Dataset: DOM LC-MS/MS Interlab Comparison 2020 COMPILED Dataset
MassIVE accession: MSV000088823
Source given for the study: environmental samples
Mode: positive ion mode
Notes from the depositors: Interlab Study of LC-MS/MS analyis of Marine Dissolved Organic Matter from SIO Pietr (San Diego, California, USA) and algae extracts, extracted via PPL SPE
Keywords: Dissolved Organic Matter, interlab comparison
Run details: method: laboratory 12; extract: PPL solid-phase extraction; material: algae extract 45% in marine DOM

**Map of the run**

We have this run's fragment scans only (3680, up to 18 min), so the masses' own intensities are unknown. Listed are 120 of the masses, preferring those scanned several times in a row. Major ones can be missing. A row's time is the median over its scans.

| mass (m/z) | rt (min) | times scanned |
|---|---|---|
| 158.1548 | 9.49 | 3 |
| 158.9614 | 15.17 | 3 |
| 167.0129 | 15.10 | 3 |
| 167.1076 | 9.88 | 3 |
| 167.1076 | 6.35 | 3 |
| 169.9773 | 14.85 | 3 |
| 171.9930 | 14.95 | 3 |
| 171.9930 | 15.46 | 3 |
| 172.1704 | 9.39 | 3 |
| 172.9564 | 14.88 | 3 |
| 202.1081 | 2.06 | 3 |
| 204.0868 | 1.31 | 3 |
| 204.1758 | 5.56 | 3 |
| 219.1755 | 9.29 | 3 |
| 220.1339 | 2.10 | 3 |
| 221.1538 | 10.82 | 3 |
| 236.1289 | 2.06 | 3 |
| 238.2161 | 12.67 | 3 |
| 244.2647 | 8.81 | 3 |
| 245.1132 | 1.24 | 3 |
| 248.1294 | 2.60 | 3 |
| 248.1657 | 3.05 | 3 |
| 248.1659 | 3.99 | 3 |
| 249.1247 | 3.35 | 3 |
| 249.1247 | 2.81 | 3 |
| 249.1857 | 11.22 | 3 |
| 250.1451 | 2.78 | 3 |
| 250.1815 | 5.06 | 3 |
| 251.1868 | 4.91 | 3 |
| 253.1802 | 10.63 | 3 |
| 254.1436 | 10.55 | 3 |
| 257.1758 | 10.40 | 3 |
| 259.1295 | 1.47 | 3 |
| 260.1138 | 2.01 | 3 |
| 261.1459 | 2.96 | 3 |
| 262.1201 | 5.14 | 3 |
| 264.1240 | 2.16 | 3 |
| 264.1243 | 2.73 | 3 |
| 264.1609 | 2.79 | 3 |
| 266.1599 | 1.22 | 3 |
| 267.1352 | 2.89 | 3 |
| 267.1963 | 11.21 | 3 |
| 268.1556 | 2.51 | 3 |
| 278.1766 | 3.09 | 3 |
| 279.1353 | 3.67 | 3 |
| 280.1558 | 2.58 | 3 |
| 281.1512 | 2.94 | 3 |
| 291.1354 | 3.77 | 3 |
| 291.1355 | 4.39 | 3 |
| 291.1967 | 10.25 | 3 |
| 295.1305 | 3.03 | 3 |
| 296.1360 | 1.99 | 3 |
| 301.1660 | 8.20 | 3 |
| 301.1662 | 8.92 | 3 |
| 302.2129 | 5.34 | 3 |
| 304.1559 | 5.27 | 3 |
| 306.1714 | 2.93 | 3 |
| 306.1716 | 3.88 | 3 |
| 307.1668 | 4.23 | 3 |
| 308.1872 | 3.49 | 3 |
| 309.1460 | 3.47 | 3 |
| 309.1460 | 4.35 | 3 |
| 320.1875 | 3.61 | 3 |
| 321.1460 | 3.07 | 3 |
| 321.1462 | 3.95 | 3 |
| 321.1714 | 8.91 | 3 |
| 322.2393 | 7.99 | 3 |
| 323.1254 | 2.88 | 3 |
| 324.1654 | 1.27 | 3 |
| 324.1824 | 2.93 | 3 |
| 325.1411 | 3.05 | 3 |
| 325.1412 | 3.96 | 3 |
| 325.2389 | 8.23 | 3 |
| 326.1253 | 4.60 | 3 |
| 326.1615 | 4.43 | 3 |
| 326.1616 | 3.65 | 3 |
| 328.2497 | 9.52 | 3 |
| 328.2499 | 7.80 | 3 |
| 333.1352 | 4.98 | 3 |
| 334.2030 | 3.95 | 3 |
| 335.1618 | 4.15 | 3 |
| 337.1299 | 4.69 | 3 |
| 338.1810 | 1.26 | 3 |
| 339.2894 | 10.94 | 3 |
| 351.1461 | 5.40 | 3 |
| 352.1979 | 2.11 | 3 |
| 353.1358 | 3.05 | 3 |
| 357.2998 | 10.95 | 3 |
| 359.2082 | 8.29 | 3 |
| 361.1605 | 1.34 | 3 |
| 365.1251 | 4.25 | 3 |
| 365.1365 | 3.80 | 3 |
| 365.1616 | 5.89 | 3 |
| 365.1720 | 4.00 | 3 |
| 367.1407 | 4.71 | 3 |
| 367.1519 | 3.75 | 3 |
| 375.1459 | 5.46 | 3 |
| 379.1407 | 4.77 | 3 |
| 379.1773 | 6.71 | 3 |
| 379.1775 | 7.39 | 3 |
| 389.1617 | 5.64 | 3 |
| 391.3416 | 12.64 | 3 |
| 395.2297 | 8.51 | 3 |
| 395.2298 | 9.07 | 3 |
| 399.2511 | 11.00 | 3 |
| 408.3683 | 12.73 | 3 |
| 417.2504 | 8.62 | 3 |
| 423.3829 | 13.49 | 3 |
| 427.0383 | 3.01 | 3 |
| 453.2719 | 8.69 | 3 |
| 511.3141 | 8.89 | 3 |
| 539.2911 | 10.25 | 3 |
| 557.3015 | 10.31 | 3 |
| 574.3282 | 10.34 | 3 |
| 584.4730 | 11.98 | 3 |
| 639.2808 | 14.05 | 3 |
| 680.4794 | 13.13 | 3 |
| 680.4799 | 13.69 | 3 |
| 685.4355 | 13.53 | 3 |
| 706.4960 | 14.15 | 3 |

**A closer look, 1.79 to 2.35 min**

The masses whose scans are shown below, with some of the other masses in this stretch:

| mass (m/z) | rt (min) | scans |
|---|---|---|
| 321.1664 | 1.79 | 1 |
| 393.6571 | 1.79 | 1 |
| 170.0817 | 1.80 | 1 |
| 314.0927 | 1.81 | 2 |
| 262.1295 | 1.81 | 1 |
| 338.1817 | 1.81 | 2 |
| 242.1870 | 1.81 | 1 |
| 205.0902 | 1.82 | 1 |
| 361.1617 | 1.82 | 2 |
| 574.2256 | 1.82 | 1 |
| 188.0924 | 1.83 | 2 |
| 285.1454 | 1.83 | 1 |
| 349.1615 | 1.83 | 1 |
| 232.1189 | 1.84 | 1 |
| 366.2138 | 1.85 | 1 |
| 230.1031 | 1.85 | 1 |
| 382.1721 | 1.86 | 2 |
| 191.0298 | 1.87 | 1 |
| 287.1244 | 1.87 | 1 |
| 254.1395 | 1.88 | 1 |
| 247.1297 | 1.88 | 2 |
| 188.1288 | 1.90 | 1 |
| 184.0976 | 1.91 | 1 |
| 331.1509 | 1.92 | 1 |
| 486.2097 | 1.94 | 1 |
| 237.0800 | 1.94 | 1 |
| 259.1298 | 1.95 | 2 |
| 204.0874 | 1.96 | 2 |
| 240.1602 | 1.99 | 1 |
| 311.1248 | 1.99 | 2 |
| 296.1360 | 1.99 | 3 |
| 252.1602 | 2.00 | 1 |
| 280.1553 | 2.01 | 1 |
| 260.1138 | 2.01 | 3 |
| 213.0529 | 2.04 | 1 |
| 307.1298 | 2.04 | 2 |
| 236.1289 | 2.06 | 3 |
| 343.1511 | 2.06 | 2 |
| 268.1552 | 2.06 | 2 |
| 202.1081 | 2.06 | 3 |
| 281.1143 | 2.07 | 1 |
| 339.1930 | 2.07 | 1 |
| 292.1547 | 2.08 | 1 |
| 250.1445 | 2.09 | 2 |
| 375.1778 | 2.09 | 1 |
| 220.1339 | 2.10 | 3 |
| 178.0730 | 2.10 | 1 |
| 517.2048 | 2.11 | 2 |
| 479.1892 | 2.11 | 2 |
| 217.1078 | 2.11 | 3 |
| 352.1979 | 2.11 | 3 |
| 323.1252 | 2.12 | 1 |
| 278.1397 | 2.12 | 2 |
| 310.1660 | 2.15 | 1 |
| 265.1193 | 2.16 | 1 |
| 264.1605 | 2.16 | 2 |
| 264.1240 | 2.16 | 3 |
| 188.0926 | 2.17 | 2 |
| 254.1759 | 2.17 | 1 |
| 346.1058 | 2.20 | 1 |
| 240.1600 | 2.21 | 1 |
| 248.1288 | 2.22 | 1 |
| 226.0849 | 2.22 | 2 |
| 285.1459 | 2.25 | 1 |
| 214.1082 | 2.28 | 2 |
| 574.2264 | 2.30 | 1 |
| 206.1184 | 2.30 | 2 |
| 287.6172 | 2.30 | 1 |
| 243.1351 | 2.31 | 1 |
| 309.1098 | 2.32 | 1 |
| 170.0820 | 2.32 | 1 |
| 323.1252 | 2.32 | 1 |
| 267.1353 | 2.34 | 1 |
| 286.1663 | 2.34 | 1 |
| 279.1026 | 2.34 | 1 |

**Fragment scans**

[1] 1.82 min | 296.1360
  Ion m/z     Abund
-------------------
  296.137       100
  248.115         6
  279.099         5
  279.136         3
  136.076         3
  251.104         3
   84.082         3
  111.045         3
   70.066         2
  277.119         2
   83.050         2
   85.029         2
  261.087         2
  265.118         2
The ion is C11H22NO8+. A better scan would help confirm this. Confidence 0.93.
Fragment ions:
83.050 C5H7O+
85.029 C4H5O2+
111.045 C6H7O2+
248.115 C10H18NO6+ (loss of CH4O2)
296.137 C11H22NO8+ (precursor)

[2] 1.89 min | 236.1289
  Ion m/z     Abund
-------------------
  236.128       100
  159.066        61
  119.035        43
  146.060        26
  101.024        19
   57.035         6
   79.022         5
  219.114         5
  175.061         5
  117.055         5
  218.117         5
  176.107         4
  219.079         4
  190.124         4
Ion formula probably C13H18NO3+.

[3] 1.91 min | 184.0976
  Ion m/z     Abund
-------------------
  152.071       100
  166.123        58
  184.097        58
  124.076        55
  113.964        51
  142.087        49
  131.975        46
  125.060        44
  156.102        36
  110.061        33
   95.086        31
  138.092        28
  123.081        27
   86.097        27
C9H14NO3+; most likely C9H13NO3 as [M+H]+. No structure assigned. Confidence 0.83.
Fragment ions:
86.097 C5H12N+ (loss of C4H2O3)
95.086 C7H11+ (loss of C2H3NO3)
110.061 C6H8NO+ (loss of C3H6O2)
124.076 C7H10NO+ (loss of C2H4O2)
125.060 C7H9O2+ (loss of C2H5NO)
138.092 C8H12NO+ (loss of CH2O2)
142.087 C7H12NO2+ (loss of C2H2O)
152.071 C8H10NO2+ (loss of CH4O)
156.102 C8H14NO2+ (loss of CO)
184.097 C9H14NO3+ (precursor)

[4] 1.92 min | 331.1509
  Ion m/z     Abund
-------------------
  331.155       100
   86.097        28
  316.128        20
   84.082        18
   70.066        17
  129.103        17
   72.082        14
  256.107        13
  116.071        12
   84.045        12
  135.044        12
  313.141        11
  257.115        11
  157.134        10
Precursor loses H2O to 313.141. Candidate ion formulas, none certain: C14H23N2O7+, score 0.84. Top candidate: [M+H]+ of C14H22N2O7. Under C14H23N2O7+: assigned product ions: 313.141 C14H21N2O6+, 257.115 C11H17N2O5+, 157.134 C8H17N2O+, 135.044 C8H7O2+, 129.103 C6H13N2O+, 116.071 C5H10NO2+, 86.097 C5H12N+, 84.082 C5H10N+, 84.045 C4H6NO+, 72.082 C4H10N+, 70.066 C4H8N+.

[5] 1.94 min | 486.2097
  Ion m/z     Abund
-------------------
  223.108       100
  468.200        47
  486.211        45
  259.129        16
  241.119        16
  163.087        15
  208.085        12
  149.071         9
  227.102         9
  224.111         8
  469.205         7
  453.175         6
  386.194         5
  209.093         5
Ion formula probably C21H32N3O10+. Confidence 0.59.
Fragment ions:
149.071 C8H9N2O+
163.087 C9H11N2O+
208.085 C10H12N2O3+•
209.093 C10H13N2O3+
223.108 C11H15N2O3+
241.119 C11H17N2O4+
259.129 C11H19N2O5+
386.194 C17H28N3O7+
468.200 C21H30N3O9+ (loss of H2O)
486.211 C21H32N3O10+ (precursor)

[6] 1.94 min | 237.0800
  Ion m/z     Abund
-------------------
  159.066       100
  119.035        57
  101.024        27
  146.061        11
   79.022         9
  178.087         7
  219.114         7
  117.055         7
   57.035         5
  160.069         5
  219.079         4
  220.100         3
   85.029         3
Candidate ion formulas, none certain: C9H17O5S+, score 0.59. Top candidate: [M+H]+ of C9H16O5S. Under C9H17O5S+: assigned ions: 159.066 C7H11O4+, 119.035 C4H7O4+, 117.055 C5H9O3+, 101.024 C4H5O3+, 79.022 C2H7OS+, 57.035 C3H5O+.

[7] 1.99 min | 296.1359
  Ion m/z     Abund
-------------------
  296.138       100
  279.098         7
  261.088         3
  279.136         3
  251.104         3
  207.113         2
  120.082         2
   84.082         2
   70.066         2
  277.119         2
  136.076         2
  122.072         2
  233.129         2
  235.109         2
By mass alone: 122.072 C6H8N3+, 120.082 C8H10N+, 84.082 C5H10N+, 70.066 C4H8N+. Commonly read as 120.082 (phenylalanine immonium), 84.082 (lysine or pipecolate immonium), 70.066 (proline immonium), though other structures fit. Candidate ion formulas, none certain: C12H18N5O4+, score 0.18.

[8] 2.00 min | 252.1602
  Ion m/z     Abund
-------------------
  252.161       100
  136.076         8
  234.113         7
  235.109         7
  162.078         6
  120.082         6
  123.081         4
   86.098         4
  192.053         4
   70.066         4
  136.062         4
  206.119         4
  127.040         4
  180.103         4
Ion formula probably C14H22NO3+. Confidence 0.72.
Fragment ions:
70.066 C4H8N+
86.098 C5H12N+
120.082 C8H10N+
127.040 C6H7O3+
136.076 C8H10NO+
180.103 C10H14NO2+ (loss of C4H8O)
206.119 C12H16NO2+ (loss of C2H6O)
252.161 C14H22NO3+ (precursor)

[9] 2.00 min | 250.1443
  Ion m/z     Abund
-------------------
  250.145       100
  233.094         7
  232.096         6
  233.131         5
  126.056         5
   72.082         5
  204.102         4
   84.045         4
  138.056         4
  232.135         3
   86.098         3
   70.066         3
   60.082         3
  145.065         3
Ion formula probably C14H20NO3+. Confidence 0.78.
Fragment ions:
60.082 C3H10N+
70.066 C4H8N+
72.082 C4H10N+
84.045 C4H6NO+
86.098 C5H12N+
126.056 C6H8NO2+
138.056 C7H8NO2+
145.065 C10H9O+
204.102 C12H14NO2+ (loss of C2H6O)
232.135 C14H18NO2+ (loss of H2O)
250.145 C14H20NO3+ (precursor)

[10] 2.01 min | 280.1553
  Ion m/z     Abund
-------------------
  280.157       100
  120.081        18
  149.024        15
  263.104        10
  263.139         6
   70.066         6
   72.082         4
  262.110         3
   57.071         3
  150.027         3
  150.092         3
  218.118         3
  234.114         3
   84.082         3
Ion formula probably C15H22NO4+. Confidence 0.81.
Fragment ions:
57.071 C4H9+
70.066 C4H8N+
72.082 C4H10N+
84.082 C5H10N+
120.081 C8H10N+
149.024 C8H5O3+
150.092 C9H12NO+
218.118 C13H16NO2+ (loss of C2H6O2)
234.114 C13H16NO3+ (loss of C2H6O)
280.157 C15H22NO4+ (precursor)

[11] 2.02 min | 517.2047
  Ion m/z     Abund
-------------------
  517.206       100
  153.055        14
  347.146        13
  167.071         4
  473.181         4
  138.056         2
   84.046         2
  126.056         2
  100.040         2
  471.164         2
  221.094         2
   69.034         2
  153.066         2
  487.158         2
C22H33N2O12+; most likely C22H32N2O12 as [M+H]+. No structure assigned. A better scan would help confirm this. Confidence 0.71.
Fragment ions:
69.034 C4H5O+
84.046 C4H6NO+
100.040 C4H6NO2+
126.056 C6H8NO2+
138.056 C7H8NO2+
153.055 C8H9O3+
153.066 C7H9N2O2+
167.071 C9H11O3+
221.094 C11H13N2O3+
347.146 C14H23N2O8+
471.164 C20H27N2O11+ (loss of C2H6O)
473.181 C20H29N2O11+ (loss of C2H4O)
487.158 C20H27N2O12+ (loss of C2H6)
517.206 C22H33N2O12+ (precursor)

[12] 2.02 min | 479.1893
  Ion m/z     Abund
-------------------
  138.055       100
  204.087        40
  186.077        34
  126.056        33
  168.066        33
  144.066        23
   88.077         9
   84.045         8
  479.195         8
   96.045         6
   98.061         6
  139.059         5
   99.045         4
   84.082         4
[M+H-H2O]+ of C19H32N2O13; probably (NAG)(NAM)-None, CC(=O)NC1C(OC2C(CO)OC(O)C(NC(C)=O)C2OC(C)C(=O)O)OC(CO)C(O)C1O or a near isomer. Confidence 0.80.
Fragment ions:
84.045 C4H6NO+
88.077 C4H10NO+
96.045 C5H6NO+
98.061 C5H8NO+
126.056 C6H8NO2+
138.055 C7H8NO2+
144.066 C6H10NO3+
168.066 C8H10NO3+
186.077 C8H12NO4+
204.087 C8H14NO5+
479.195 C19H31N2O12+ (precursor)
Chance of each structure:
(NAG)(NAM)-None, CC(=O)NC1C(OC2C(CO)OC(O)C(NC(C)=O)C2OC(C)C(=O)O)OC(CO)C(O)C1O as [M+H-H2O]+ 47%
(NAG)(anNAM)-None, CC(=O)NC1C(OC2C3COC(O3)C(NC(C)=O)C2OC(C)C(=O)O)OC(CO)C(O)C1O as [M+H]+ 7%
beta-MurNAc-(1->4)-GlcpNAc, CC(=O)NC1C(O)OC(CO)C(OC2OC(CO)C(O)C(OC(C)C(=O)O)C2NC(C)=O)C1O as [M+H-H2O]+ 7%
CC(=O)NC1C(OC(=O)C(C)OC2C(O)C(CO)OC(O)C2NC(C)=O)OC(CO)C(O)C1O as [M+H-H2O]+ 3%
not listed 36%

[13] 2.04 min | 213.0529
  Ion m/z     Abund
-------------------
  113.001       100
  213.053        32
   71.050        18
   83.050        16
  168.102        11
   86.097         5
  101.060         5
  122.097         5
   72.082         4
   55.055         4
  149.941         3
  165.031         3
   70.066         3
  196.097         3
Ion formula probably C6H14O6P+. Confidence 0.75.
Fragment ions:
55.055 C4H7+
71.050 C4H7O+
83.050 C5H7O+
101.060 C5H9O2+
113.001 CH6O4P+
213.053 C6H14O6P+ (precursor)

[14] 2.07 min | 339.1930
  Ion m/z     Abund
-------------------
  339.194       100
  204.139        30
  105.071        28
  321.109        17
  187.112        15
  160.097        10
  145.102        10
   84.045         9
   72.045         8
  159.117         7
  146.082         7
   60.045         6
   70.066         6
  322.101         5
By mass alone: 159.117 C12H15+, 146.082 C6H12NO3+, 145.102 C11H13+, 105.071 C8H9+, 84.045 C4H6NO+, 72.045 C3H6NO+, 70.066 C4H8N+, 60.045 C2H6NO+. Commonly read as 84.045 (glutamate or glutamine fragment), 70.066 (proline immonium), though other structures fit.

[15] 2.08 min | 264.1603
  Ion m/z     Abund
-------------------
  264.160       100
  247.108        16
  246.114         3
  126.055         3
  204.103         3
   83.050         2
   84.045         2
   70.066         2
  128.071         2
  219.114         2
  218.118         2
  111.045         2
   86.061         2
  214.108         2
The ion is C15H22NO3+. A better scan would help confirm this. Confidence 0.96.
Fragment ions:
70.066 C4H8N+
83.050 C5H7O+
84.045 C4H6NO+
86.061 C4H8NO+
111.045 C6H7O2+
126.055 C6H8NO2+
128.071 C6H10NO2+
204.103 C12H14NO2+ (loss of C3H8O)
218.118 C13H16NO2+ (loss of C2H6O)
264.160 C15H22NO3+ (precursor)

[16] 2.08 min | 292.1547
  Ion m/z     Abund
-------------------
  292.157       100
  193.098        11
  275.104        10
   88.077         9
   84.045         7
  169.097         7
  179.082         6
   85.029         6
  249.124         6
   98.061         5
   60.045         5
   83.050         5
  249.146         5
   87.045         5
The ion is C16H22NO4+. A better scan would help confirm this. Confidence 0.92.
Fragment ions:
60.045 C2H6NO+
83.050 C5H7O+
84.045 C4H6NO+
85.029 C4H5O2+
87.045 C4H7O2+
88.077 C4H10NO+
98.061 C5H8NO+
292.157 C16H22NO4+ (precursor)
Chance of each structure for C16H21NO4 [M+H]+:
O=C1CC2CC3C(=O)C4(O)N5CCCC13C4(C2)C(O)CC5 6%
O=C1C=C2C(O)(CCCN3CCC4=CCC(O)CC423)CO1 5%
not listed 89%

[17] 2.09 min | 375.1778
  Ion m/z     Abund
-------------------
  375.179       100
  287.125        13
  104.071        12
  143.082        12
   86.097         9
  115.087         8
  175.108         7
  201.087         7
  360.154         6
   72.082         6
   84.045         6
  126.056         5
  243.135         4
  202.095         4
C16H27N2O8+; most likely C16H26N2O8 as [M+H]+. No structure assigned. A better scan would help confirm this. Confidence 0.84.
Fragment ions:
72.082 C4H10N+
84.045 C4H6NO+
86.097 C5H12N+
104.071 C4H10NO2+
115.087 C5H11N2O+
126.056 C6H8NO2+
143.082 C6H11N2O2+
175.108 C7H15N2O3+
201.087 C8H13N2O4+
243.135 C11H19N2O4+
287.125 C12H19N2O6+ (loss of C4H8O2)
360.154 C15H24N2O8+•
375.179 C16H27N2O8+ (precursor)

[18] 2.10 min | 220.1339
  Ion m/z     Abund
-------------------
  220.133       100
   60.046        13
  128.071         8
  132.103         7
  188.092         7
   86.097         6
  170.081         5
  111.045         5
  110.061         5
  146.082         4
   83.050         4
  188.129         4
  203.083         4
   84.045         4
C13H18NO2+; most likely C13H17NO2 as [M+H]+. No structure assigned. Confidence 0.78.
Fragment ions:
60.046 C2H6NO+
83.050 C5H7O+
84.045 C4H6NO+
86.097 C5H12N+
110.061 C6H8NO+
111.045 C6H7O2+
128.071 C6H10NO2+ (loss of C7H8)
132.103 C6H14NO2+ (loss of C7H4)
220.133 C13H18NO2+ (precursor)

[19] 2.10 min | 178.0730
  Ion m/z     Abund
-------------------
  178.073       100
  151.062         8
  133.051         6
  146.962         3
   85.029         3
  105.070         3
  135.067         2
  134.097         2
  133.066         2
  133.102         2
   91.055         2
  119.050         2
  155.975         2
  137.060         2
Ion formula probably C7H8N5O+.

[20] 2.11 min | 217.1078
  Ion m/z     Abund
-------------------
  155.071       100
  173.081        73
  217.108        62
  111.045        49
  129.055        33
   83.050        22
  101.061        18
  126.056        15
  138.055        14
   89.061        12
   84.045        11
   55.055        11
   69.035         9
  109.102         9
Tentatively Lactone G (AA-DEG), O=C1CCCCC(=O)OCCOCCO1 or a related isomer (C10H16O5, [M+H]+). Confidence 0.60.
Fragment ions:
55.055 C4H7+
69.035 C4H5O+
83.050 C5H7O+
89.061 C4H9O2+
101.061 C5H9O2+
109.102 C8H13+
111.045 C6H7O2+
129.055 C6H9O3+ (loss of C4H8O2)
155.071 C8H11O3+ (loss of C2H6O2)
173.081 C8H13O4+ (loss of C2H4O)
217.108 C10H17O5+ (precursor)
Chance of each structure for C10H16O5 [M+H]+:
Lactone G (AA-DEG), O=C1CCCCC(=O)OCCOCCO1 40%
not listed 60%

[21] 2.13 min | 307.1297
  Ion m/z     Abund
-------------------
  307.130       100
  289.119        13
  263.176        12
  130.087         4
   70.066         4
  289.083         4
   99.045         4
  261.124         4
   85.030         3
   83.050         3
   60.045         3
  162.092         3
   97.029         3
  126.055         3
Ion formula probably C15H19N2O5+. Confidence 0.82.
Fragment ions:
60.045 C2H6NO+
70.066 C4H8N+
83.050 C5H7O+
85.030 C4H5O2+
97.029 C5H5O2+
99.045 C5H7O2+
126.055 C6H8NO2+
130.087 C6H12NO2+
162.092 C10H12NO+
261.124 C14H17N2O3+ (loss of CH2O2)
289.119 C15H17N2O4+ (loss of H2O)
307.130 C15H19N2O5+ (precursor)

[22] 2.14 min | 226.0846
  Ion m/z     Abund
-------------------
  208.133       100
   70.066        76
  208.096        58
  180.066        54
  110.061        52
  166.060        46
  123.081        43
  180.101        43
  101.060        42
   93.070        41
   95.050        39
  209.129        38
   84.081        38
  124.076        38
By mass alone: 110.061 C6H8NO+, 93.070 C7H9+, 84.081 C5H10N+, 70.066 C4H8N+. Commonly read as 84.081 (lysine or pipecolate immonium), 70.066 (proline immonium), though other structures fit.

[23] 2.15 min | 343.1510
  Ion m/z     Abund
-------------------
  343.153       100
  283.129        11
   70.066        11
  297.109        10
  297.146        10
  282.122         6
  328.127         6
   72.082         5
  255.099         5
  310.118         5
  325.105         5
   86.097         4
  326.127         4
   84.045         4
C15H23N2O7+; most likely C15H22N2O7 as [M+H]+. No structure assigned. Confidence 0.79.
Fragment ions:
70.066 C4H8N+
72.082 C4H10N+
84.045 C4H6NO+
86.097 C5H12N+
255.099 C11H15N2O5+ (loss of C4H8O2)
282.122 C13H18N2O5+•
283.129 C13H19N2O5+ (loss of C2H4O2)
297.109 C13H17N2O6+ (loss of C2H6O)
297.146 C14H21N2O5+ (loss of CH2O2)
310.118 C14H18N2O6+•
326.127 C15H20NO7+ (loss of NH3)
328.127 C14H20N2O7+•
343.153 C15H23N2O7+ (precursor)

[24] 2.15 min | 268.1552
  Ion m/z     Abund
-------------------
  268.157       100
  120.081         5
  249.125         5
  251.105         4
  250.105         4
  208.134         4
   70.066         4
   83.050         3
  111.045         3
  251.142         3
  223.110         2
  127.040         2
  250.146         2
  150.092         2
Ion formula probably C14H22NO4+. Confidence 0.89.
Fragment ions:
70.066 C4H8N+
83.050 C5H7O+
111.045 C6H7O2+
120.081 C8H10N+
127.040 C6H7O3+
150.092 C9H12NO+
208.134 C12H18NO2+ (loss of C2H4O2)
250.146 C14H20NO3+ (loss of H2O)
268.157 C14H22NO4+ (precursor)

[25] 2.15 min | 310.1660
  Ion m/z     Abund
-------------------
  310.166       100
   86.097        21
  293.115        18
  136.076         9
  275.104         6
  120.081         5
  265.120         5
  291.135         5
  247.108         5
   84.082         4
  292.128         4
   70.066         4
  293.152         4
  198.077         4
Ion formula probably C16H24NO5+. Confidence 0.88.
Fragment ions:
70.066 C4H8N+
84.082 C5H10N+
86.097 C5H12N+
120.081 C8H10N+
136.076 C8H10NO+
198.077 C9H12NO4+
310.166 C16H24NO5+ (precursor)

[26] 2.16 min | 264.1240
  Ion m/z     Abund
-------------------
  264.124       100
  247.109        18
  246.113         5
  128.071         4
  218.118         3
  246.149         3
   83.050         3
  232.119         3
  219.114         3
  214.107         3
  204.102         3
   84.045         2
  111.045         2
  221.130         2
The ion is C14H18NO4+. Confidence 0.99.
Fragment ions:
83.050 C5H7O+
84.045 C4H6NO+
111.045 C6H7O2+
128.071 C6H10NO2+
204.102 C12H14NO2+ (loss of C2H4O2)
218.118 C13H16NO2+ (loss of CH2O2)
246.113 C14H16NO3+ (loss of H2O)
264.124 C14H18NO4+ (precursor)

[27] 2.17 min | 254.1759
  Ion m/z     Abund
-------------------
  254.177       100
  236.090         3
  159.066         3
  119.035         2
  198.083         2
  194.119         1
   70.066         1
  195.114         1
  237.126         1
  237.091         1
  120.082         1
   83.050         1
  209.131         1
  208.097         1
Ion formula probably C14H24NO3+. Confidence 0.56.
Fragment ions:
70.066 C4H8N+
83.050 C5H7O+
120.082 C8H10N+
194.119 C11H16NO2+ (loss of C3H8O)
254.177 C14H24NO3+ (precursor)

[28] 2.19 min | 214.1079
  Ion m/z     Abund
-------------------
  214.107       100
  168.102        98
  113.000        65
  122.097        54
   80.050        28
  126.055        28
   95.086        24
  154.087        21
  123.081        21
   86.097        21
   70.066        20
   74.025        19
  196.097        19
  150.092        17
Precursor loses H2O to 196.097, CH2O2 to 168.102, C2H4O2 to 154.087, CH2O2 + H2O to 150.092. By mass alone: 122.097 C8H12N+, 95.086 C7H11+, 86.097 C5H12N+, 80.050 C5H6N+, 74.025 C2H4NO2+, 70.066 C4H8N+. Commonly read as 86.097 (leucine or isoleucine immonium), 70.066 (proline immonium), though other structures fit.

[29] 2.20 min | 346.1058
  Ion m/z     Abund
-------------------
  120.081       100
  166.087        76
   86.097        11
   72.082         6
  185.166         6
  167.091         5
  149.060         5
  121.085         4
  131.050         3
By mass alone: 120.081 C8H10N+, 86.097 C5H12N+, 72.082 C4H10N+. Commonly read as 120.081 (phenylalanine immonium), though other structures fit. Candidate ion formulas, none certain: C16H16N3O6+, score 0.34.

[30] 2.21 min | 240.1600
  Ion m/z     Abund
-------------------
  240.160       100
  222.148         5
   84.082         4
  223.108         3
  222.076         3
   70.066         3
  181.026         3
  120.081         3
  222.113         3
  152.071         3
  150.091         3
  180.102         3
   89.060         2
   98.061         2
Ion formula probably C13H22NO3+. Confidence 0.89.
Fragment ions:
70.066 C4H8N+
84.082 C5H10N+
98.061 C5H8NO+
120.081 C8H10N+
150.091 C9H12NO+ (loss of C4H10O2)
152.071 C8H10NO2+ (loss of C5H12O)
180.102 C10H14NO2+ (loss of C3H8O)
240.160 C13H22NO3+ (precursor)

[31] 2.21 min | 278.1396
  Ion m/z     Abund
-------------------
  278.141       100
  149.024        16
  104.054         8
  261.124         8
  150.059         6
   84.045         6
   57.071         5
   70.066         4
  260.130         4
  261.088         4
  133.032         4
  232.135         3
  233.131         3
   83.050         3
Ion formula probably C15H20NO4+. Confidence 0.88.
Fragment ions:
57.071 C4H9+
70.066 C4H8N+
83.050 C5H7O+
84.045 C4H6NO+
149.024 C8H5O3+
232.135 C14H18NO2+ (loss of CH2O2)
260.130 C15H18NO3+ (loss of H2O)
278.141 C15H20NO4+ (precursor)

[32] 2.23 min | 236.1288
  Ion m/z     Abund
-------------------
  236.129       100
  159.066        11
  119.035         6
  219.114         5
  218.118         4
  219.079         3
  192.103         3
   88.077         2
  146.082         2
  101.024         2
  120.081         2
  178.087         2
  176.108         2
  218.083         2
Ion formula probably C13H18NO3+. A better scan would help confirm this. Confidence 0.86.
Fragment ions:
88.077 C4H10NO+
101.024 C4H5O3+
120.081 C8H10N+
146.082 C6H12NO3+ (loss of C7H6)
176.108 C11H14NO+ (loss of C2H4O2)
178.087 C10H12NO2+ (loss of C3H6O)
192.103 C11H14NO2+ (loss of C2H4O)
218.118 C13H16NO2+ (loss of H2O)
236.129 C13H18NO3+ (precursor)

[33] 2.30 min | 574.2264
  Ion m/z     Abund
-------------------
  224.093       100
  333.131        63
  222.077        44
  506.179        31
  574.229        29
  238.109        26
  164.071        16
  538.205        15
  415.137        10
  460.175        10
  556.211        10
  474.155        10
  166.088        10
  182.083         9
[2M+NH4]+ of C10H18N2O5S; best candidate, uncertain: gamma-Glutamylmethionine, CSCCC(NC(=O)CCC(N)C(=O)O)C(=O)O. This ion alone may not settle the call. Confidence 0.52.
Fragment ions:
164.071 C9H10NO2+
166.088 C9H12NO2+
182.083 C9H12NO3+
222.077 C11H12NO4+
224.093 C11H14NO4+
415.137 C18H27N2O5S2+
506.179 C19H32N5O7S2+
538.205 C20H36N5O8S2+ (loss of 2 H2O)
556.211 C20H38N5O9S2+ (loss of H2O)
574.229 C20H40N5O10S2+ (precursor)

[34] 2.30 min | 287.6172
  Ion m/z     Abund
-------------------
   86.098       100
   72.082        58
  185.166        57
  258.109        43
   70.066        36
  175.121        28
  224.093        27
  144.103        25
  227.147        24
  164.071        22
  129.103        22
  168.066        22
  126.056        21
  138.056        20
By mass alone: 86.098 C5H12N+, 72.082 C4H10N+, 70.066 C4H8N+. Commonly read as 86.098 (leucine or isoleucine immonium), 70.066 (proline immonium), though other structures fit.

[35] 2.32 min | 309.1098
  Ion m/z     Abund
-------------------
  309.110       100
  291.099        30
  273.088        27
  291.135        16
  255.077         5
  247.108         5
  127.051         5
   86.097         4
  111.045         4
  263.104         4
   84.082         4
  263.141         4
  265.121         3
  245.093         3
C14H17N2O6+; most likely C14H16N2O6 as [M+H]+. No structure assigned. Confidence 0.78.
Fragment ions:
84.082 C5H10N+
86.097 C5H12N+
111.045 C6H7O2+
127.051 C5H7N2O2+
245.093 C13H13N2O3+ (loss of CH2O2 + H2O)
247.108 C13H15N2O3+ (loss of CH2O3)
255.077 C14H11N2O3+ (loss of 3 H2O)
263.104 C13H15N2O4+ (loss of CH2O2)
265.121 C13H17N2O4+ (loss of CO2)
273.088 C14H13N2O4+ (loss of 2 H2O)
291.099 C14H15N2O5+ (loss of H2O)
309.110 C14H17N2O6+ (precursor)

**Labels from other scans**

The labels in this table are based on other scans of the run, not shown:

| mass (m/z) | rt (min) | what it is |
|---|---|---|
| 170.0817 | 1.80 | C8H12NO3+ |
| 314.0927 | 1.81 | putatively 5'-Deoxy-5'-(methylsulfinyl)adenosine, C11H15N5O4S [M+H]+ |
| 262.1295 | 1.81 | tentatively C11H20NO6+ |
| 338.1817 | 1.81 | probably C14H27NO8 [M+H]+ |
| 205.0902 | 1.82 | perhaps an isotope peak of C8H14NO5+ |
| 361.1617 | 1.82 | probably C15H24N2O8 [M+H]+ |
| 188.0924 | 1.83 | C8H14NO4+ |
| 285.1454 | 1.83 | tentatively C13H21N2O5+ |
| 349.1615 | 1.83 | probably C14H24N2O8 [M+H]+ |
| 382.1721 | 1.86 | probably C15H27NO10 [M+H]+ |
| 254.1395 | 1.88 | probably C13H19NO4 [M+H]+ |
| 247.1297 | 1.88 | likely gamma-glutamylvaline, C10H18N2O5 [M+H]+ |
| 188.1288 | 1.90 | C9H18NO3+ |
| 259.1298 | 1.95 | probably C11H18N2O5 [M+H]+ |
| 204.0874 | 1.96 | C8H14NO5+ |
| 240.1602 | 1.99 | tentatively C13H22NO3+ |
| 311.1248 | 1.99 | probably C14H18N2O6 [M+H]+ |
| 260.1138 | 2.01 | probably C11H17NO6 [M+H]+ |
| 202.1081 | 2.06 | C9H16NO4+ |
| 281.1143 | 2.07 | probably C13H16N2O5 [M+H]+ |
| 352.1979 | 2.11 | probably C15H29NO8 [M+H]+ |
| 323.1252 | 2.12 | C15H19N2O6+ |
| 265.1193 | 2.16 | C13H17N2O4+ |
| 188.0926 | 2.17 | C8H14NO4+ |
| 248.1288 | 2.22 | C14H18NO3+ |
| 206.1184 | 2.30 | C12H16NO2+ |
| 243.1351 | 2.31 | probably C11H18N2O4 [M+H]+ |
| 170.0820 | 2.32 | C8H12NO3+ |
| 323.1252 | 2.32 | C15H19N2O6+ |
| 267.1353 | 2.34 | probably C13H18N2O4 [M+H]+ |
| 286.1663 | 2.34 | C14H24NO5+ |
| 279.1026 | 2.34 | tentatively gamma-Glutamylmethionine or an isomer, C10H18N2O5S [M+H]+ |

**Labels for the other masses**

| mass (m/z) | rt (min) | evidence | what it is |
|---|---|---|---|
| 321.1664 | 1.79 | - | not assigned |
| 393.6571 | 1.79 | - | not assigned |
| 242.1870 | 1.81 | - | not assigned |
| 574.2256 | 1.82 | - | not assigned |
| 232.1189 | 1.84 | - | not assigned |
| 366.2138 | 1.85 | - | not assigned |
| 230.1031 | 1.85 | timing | probably [M+H-NH3]+ of the molecule that gives 247.1297 (likely gamma-glutamylvaline) |
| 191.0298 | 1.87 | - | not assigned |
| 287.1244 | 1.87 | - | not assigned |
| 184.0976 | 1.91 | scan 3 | probably C9H13NO3 [M+H]+ |
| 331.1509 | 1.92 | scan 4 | not assigned |
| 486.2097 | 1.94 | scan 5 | tentatively C21H32N3O10+ |
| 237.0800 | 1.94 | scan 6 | not assigned |
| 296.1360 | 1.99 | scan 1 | probably C11H22NO8+ |
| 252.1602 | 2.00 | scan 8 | tentatively C14H22NO3+ |
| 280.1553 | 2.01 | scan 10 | tentatively C15H22NO4+ |
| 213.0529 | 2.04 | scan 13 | tentatively C6H14O6P+ |
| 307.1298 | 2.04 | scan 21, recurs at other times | tentatively C15H19N2O5+ (perhaps background, or a peak's tail) |
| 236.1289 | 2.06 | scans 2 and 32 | tentatively C13H18NO3+ |
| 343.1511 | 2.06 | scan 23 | probably C15H22N2O7 [M+H]+ |
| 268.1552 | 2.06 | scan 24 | tentatively C14H22NO4+ |
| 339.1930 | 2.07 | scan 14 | not assigned |
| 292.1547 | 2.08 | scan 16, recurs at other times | probably C16H22NO4+ (perhaps background, or a peak's tail) |
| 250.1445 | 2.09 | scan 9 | tentatively C14H20NO3+ |
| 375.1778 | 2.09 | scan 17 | probably C16H26N2O8 [M+H]+ |
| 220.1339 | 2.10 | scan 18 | probably C13H17NO2 [M+H]+ |
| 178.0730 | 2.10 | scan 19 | tentatively C7H8N5O+ |
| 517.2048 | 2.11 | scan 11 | probably C22H32N2O12 [M+H]+ |
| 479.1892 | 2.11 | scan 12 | likely (NAG)(NAM)-None or an isomer, C19H32N2O13 [M+H-H2O]+ |
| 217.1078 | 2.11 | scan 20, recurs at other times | tentatively Lactone G (AA-DEG) or an isomer, C10H16O5 [M+H]+, usually a lab contaminant (perhaps background, or a peak's tail) |
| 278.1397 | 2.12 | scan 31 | tentatively C15H20NO4+ |
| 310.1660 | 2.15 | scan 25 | tentatively C16H24NO5+ |
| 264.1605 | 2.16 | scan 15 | probably C15H22NO3+ |
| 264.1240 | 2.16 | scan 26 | C14H18NO4+ |
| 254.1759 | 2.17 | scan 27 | tentatively C14H24NO3+ |
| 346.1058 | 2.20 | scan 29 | not assigned |
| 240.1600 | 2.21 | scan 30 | tentatively C13H22NO3+ |
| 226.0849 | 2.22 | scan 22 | not assigned |
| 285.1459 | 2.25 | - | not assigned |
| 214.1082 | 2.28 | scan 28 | not assigned |
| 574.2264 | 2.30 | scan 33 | tentatively gamma-Glutamylmethionine, C10H18N2O5S [2M+NH4]+ |
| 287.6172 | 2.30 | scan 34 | not assigned |
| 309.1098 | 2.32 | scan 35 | probably C14H16N2O6 [M+H]+ |

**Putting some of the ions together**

- At 1.88 min, 2 masses probably come from one molecule, likely gamma-glutamylvaline (C10H18N2O5): 247.1297 [M+H]+ and 230.1031 [M+H-NH3]+.